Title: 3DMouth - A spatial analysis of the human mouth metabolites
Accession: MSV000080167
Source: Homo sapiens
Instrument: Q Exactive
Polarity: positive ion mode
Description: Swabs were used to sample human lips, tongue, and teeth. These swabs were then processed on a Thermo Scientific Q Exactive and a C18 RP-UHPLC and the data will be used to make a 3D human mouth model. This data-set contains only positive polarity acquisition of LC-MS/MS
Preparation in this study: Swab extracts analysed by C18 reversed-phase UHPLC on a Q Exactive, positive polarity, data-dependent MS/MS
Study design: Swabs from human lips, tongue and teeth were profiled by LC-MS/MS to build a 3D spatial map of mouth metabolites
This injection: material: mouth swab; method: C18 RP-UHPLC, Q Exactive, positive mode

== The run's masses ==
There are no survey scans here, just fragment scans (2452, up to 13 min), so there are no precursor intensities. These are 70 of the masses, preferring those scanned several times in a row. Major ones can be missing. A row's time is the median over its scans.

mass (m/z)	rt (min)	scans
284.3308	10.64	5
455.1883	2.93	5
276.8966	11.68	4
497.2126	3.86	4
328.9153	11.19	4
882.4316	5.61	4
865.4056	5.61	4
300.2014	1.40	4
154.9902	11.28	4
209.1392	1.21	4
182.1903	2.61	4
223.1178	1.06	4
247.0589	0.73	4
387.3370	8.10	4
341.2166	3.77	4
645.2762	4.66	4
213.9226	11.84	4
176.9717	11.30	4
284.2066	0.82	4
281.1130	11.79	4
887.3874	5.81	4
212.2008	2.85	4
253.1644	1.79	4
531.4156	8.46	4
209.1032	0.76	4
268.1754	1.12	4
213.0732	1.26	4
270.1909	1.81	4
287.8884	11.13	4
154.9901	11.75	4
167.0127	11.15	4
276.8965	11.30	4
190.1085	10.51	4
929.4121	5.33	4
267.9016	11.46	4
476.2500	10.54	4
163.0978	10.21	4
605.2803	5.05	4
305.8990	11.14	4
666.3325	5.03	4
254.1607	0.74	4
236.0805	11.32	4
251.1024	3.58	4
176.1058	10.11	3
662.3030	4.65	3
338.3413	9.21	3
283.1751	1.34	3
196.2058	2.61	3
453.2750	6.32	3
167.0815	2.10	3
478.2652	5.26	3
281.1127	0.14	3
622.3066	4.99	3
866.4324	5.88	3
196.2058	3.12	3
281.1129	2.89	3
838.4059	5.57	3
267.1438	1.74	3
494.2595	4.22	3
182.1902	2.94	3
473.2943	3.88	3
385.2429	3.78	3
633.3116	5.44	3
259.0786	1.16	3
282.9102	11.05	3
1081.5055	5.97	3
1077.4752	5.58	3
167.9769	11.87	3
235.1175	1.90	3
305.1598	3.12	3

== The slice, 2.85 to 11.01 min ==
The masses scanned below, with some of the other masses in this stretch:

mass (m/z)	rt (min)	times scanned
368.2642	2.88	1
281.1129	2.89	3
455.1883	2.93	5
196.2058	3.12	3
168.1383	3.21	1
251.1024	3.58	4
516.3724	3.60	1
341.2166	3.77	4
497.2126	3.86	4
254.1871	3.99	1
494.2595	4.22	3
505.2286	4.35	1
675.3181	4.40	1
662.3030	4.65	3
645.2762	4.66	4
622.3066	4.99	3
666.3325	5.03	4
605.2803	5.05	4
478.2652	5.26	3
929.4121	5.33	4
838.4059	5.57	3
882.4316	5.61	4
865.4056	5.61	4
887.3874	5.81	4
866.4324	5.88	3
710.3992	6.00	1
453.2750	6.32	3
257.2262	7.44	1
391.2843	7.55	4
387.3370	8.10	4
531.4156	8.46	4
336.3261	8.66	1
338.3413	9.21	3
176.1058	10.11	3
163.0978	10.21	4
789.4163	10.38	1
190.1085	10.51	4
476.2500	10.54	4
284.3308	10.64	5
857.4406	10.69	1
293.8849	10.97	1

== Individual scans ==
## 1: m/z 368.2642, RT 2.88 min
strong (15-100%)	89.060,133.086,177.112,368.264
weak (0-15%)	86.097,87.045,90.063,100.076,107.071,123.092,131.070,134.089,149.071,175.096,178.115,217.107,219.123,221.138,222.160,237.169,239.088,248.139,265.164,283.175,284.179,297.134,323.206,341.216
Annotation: Composition C17H38NO7+; not identified further. This ion alone may not settle the call.
Fragment ions: 86.097 C5H12N+ | 87.045 C4H7O2+ | 89.060 C4H9O2+ | 100.076 C5H10NO+ | 131.070 C6H11O3+ | 177.112 C8H17O4+ | 283.175 C12H27O7+ (C5H11N lost) | 323.206 C15H31O7+ (C2H7N lost) | 368.264 C17H38NO7+ (precursor)

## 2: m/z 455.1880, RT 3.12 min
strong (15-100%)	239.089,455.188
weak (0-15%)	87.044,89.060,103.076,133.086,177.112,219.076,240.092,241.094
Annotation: Composition C20H32NaO10+; not identified further. Likely class: Carboxylic acids and derivatives. This ion alone may not settle the call.
Fragment ions: 89.060 C4H9O2+ | 455.188 C20H32NaO10+ (precursor)

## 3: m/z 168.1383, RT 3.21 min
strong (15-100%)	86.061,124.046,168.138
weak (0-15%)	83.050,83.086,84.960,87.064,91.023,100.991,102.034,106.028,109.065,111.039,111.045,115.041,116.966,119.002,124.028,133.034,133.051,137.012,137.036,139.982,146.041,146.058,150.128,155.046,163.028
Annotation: C10H18NO+; most likely C10H17NO as [M+H]+. No structure assigned.
Fragment ions: 83.086 C6H11+ (C4H7NO lost) | 86.061 C4H8NO+ (C6H10 lost) | 168.138 C10H18NO+ (precursor)
Candidates for C10H17NO [M+H]+, with the chance of each: 1-Cyclohexylpyrrolidin-2-one, O=C1CCCN1C1CCCCC1, p=34% | something else, p=66%

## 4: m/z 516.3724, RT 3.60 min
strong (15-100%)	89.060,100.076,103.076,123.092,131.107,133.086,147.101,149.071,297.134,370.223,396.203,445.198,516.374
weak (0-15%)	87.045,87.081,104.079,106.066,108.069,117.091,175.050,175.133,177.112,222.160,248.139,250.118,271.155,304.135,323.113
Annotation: Composition C24H54NO10+; not identified further. Likely class: Organooxygen compounds.
Fragment ions: 87.045 C4H7O2+ | 87.081 C5H11O+ | 89.060 C4H9O2+ | 103.076 C5H11O2+ | 117.091 C6H13O2+ | 131.107 C7H15O2+ | 147.101 C7H15O3+ | 175.133 C9H19O3+ | 177.112 C8H17O4+ | 271.155 C14H23O5+ | 516.374 C24H54NO10+ (precursor)

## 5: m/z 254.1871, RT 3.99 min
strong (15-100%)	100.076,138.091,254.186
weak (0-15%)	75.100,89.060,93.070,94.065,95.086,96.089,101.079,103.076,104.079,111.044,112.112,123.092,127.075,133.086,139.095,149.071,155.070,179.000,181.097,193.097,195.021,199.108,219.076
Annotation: Tentative composition C13H24N3O2+.
Fragment ions: 95.086 C7H11+ | 100.076 C5H10NO+ | 103.076 C5H11O2+ | 138.091 C8H12NO+ | 254.186 C13H24N3O2+ (precursor)

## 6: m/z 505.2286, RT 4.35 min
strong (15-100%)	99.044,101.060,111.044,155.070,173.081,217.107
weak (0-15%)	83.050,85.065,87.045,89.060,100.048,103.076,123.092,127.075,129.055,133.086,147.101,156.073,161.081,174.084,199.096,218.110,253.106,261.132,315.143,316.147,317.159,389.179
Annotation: Composition C23H37O12+; not identified further. Likely class: Carboxylic acids and derivatives.
Fragment ions: 89.060 C4H9O2+ | 99.044 C5H7O2+ | 101.060 C5H9O2+ | 103.076 C5H11O2+ | 111.044 C6H7O2+ | 129.055 C6H9O3+ | 161.081 C7H13O4+ | 173.081 C8H13O4+ | 217.107 C10H17O5+ | 315.143 C15H23O7+

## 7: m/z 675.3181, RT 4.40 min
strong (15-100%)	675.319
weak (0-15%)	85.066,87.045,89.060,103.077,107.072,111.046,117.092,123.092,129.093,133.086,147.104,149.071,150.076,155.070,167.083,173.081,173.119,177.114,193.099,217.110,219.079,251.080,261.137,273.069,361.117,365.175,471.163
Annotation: Composition C30H52NaO15+; not identified further. This ion alone may not settle the call.
Fragment ions: 85.066 C5H9O+ | 87.045 C4H7O2+ | 89.060 C4H9O2+ | 103.077 C5H11O2+ | 107.072 C4H11O3+ | 111.046 C6H7O2+ | 117.092 C6H13O2+ | 129.093 C7H13O2+ | 147.104 C7H15O3+ | 173.081 C8H13O4+ | 173.119 C9H17O3+ | 177.114 C8H17O4+ | 261.137 C12H21O6+ | 675.319 C30H52NaO15+ (precursor)

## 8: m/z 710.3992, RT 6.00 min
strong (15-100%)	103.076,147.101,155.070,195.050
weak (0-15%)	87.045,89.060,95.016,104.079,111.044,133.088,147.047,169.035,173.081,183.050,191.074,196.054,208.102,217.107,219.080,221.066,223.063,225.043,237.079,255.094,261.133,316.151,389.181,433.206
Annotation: Best formula C41H49F2N7O2 as [M+H]+; not identified further.
Fragment ions: 87.045 C4H7O2+ | 103.076 C5H11O2+ | 111.044 C6H7O2+ | 147.047 C4H5F2N4+ | 173.081 C9H9N4+

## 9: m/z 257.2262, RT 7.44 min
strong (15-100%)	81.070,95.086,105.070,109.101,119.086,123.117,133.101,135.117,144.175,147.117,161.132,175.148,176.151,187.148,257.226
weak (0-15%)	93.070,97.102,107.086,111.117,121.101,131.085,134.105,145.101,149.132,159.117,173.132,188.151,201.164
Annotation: Composition C19H29+; not identified further.
Fragment ions: 81.070 C6H9+ | 93.070 C7H9+ | 95.086 C7H11+ | 97.102 C7H13+ | 105.070 C8H9+ | 107.086 C8H11+ | 109.101 C8H13+ | 111.117 C8H15+ | 119.086 C9H11+ | 121.101 C9H13+ | 123.117 C9H15+ | 131.085 C10H11+ | 135.117 C10H15+ | 145.101 C11H13+ | 147.117 C11H15+ | 149.132 C11H17+ | 159.117 C12H15+ (C7H14 lost) | 161.132 C12H17+ (C7H12 lost) | 173.132 C13H17+ (C6H12 lost) | 175.148 C13H19+ (C6H10 lost) | 187.148 C14H19+ (C5H10 lost) | 201.164 C15H21+ (C4H8 lost) | 257.226 C19H29+ (precursor)

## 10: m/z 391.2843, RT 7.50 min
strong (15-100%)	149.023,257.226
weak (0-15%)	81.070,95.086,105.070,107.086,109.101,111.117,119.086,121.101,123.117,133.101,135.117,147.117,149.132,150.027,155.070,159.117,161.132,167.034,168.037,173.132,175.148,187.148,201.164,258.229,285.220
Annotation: C24H39O4+; most likely C24H38O4 as [M+H]+. No structure assigned.
Fragment ions: 109.101 C8H13+ | 123.117 C9H15+ | 147.117 C11H15+ | 149.023 C8H5O3+ | 167.034 C8H7O4+ | 175.148 C13H19+ | 257.226 C19H29+
Candidates for C24H38O4 [M+H]+, with the chance of each: COCC(O)COC(=O)C1(C)CCCC2(C)C3CCC(C(C)C)=CC3=CCC12, p=7% | CC(C)=C1C=C2CCC3C(C)(C(=O)OCCOCCO)CCCC3(C)C2CC1 (in silico), p=4% | something else, p=89%

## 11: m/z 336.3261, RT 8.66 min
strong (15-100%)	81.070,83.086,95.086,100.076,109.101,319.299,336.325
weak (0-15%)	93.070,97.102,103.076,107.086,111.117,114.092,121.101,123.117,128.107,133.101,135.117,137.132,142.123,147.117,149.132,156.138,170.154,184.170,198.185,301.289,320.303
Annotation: A weak lead: FA 22:2 amide, C22H41NO, [M+H]+.
Fragment ions: 81.070 C6H9+ | 83.086 C6H11+ | 93.070 C7H9+ | 95.086 C7H11+ | 97.102 C7H13+ | 100.076 C5H10NO+ | 107.086 C8H11+ | 109.101 C8H13+ | 111.117 C8H15+ | 114.092 C6H12NO+ | 121.101 C9H13+ | 123.117 C9H15+ | 128.107 C7H14NO+ | 135.117 C10H15+ | 137.132 C10H17+ | 142.123 C8H16NO+ | 147.117 C11H15+ | 149.132 C11H17+ | 156.138 C9H18NO+ | 170.154 C10H20NO+ | 184.170 C11H22NO+ | 198.185 C12H24NO+ | 301.289 C22H37+ (H2O + NH3 lost) | 319.299 C22H39O+ (NH3 lost) | 336.325 C22H42NO+ (precursor)

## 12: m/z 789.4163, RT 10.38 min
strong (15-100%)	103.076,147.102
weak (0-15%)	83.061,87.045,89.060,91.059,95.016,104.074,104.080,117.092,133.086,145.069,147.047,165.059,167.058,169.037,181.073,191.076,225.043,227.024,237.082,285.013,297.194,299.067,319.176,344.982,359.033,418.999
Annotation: Low-mass fragments fit 89.060 C4H9O2+, 87.045 C4H7O2+.

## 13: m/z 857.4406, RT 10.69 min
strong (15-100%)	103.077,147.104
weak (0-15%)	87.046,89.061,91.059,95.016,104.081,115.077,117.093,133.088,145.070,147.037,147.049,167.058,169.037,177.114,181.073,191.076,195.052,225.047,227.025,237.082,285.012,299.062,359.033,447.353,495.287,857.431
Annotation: Low-mass fragments fit 103.077 C5H11O2+, 89.061 C4H9O2+.

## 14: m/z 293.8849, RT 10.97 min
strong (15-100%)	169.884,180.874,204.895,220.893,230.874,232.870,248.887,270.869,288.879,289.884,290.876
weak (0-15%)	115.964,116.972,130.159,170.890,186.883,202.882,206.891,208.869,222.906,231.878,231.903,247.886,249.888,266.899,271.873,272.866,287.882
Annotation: Likely inorganic or metal-containing ion.

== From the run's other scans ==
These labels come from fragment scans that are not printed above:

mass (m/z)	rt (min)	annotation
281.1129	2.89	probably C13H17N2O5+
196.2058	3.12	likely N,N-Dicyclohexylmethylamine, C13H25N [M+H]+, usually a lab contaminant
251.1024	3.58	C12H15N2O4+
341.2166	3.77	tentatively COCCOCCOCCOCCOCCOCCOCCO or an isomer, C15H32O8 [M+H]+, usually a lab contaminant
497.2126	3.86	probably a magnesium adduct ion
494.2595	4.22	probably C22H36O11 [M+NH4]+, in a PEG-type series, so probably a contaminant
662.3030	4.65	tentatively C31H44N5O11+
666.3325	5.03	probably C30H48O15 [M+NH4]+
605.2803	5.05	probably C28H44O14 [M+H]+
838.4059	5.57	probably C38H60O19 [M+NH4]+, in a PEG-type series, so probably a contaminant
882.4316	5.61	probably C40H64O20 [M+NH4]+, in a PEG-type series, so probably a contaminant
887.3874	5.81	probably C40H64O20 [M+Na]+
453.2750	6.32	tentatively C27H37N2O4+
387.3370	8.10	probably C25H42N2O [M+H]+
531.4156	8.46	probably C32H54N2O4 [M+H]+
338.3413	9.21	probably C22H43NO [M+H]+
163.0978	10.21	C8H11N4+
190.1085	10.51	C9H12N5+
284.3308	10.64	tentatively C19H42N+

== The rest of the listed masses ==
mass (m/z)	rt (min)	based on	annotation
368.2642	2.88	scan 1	probably C17H38NO7+
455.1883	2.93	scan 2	probably C20H32NaO10+
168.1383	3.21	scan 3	probably C10H17NO [M+H]+
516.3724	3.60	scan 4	C24H54NO10+
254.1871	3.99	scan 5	tentatively C13H24N3O2+
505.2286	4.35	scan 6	C23H37O12+
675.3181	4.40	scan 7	probably C30H52NaO15+
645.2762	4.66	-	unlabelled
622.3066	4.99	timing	probably [M+NH4]+ of the molecule that gives 605.2803 (C28H44O14)
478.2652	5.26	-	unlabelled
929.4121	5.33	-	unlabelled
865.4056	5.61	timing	probably [M+H]+ of the molecule that gives 882.4316 (C40H64O20), in a PEG-type series, so probably a contaminant
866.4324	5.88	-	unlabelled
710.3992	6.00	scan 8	probably C41H49F2N7O2 [M+H]+
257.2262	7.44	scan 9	C19H29+
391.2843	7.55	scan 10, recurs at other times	probably C24H38O4 [M+H]+ (perhaps background, or a peak's tail)
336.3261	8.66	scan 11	tentatively FA 22:2 amide, C22H41NO [M+H]+, usually a lab contaminant
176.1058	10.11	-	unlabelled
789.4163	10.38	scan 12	unlabelled
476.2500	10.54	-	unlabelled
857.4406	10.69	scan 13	unlabelled
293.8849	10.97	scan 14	probably an inorganic or metal-containing ion

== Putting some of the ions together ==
- At 5.05 min, 2 masses probably come from one molecule, C28H44O14: 605.2803 [M+H]+ and 622.3066 [M+NH4]+.
- At 5.61 min, 2 masses probably come from one molecule, C40H64O20, in a PEG-type series, so probably a contaminant: 882.4316 [M+NH4]+ and 865.4056 [M+H]+.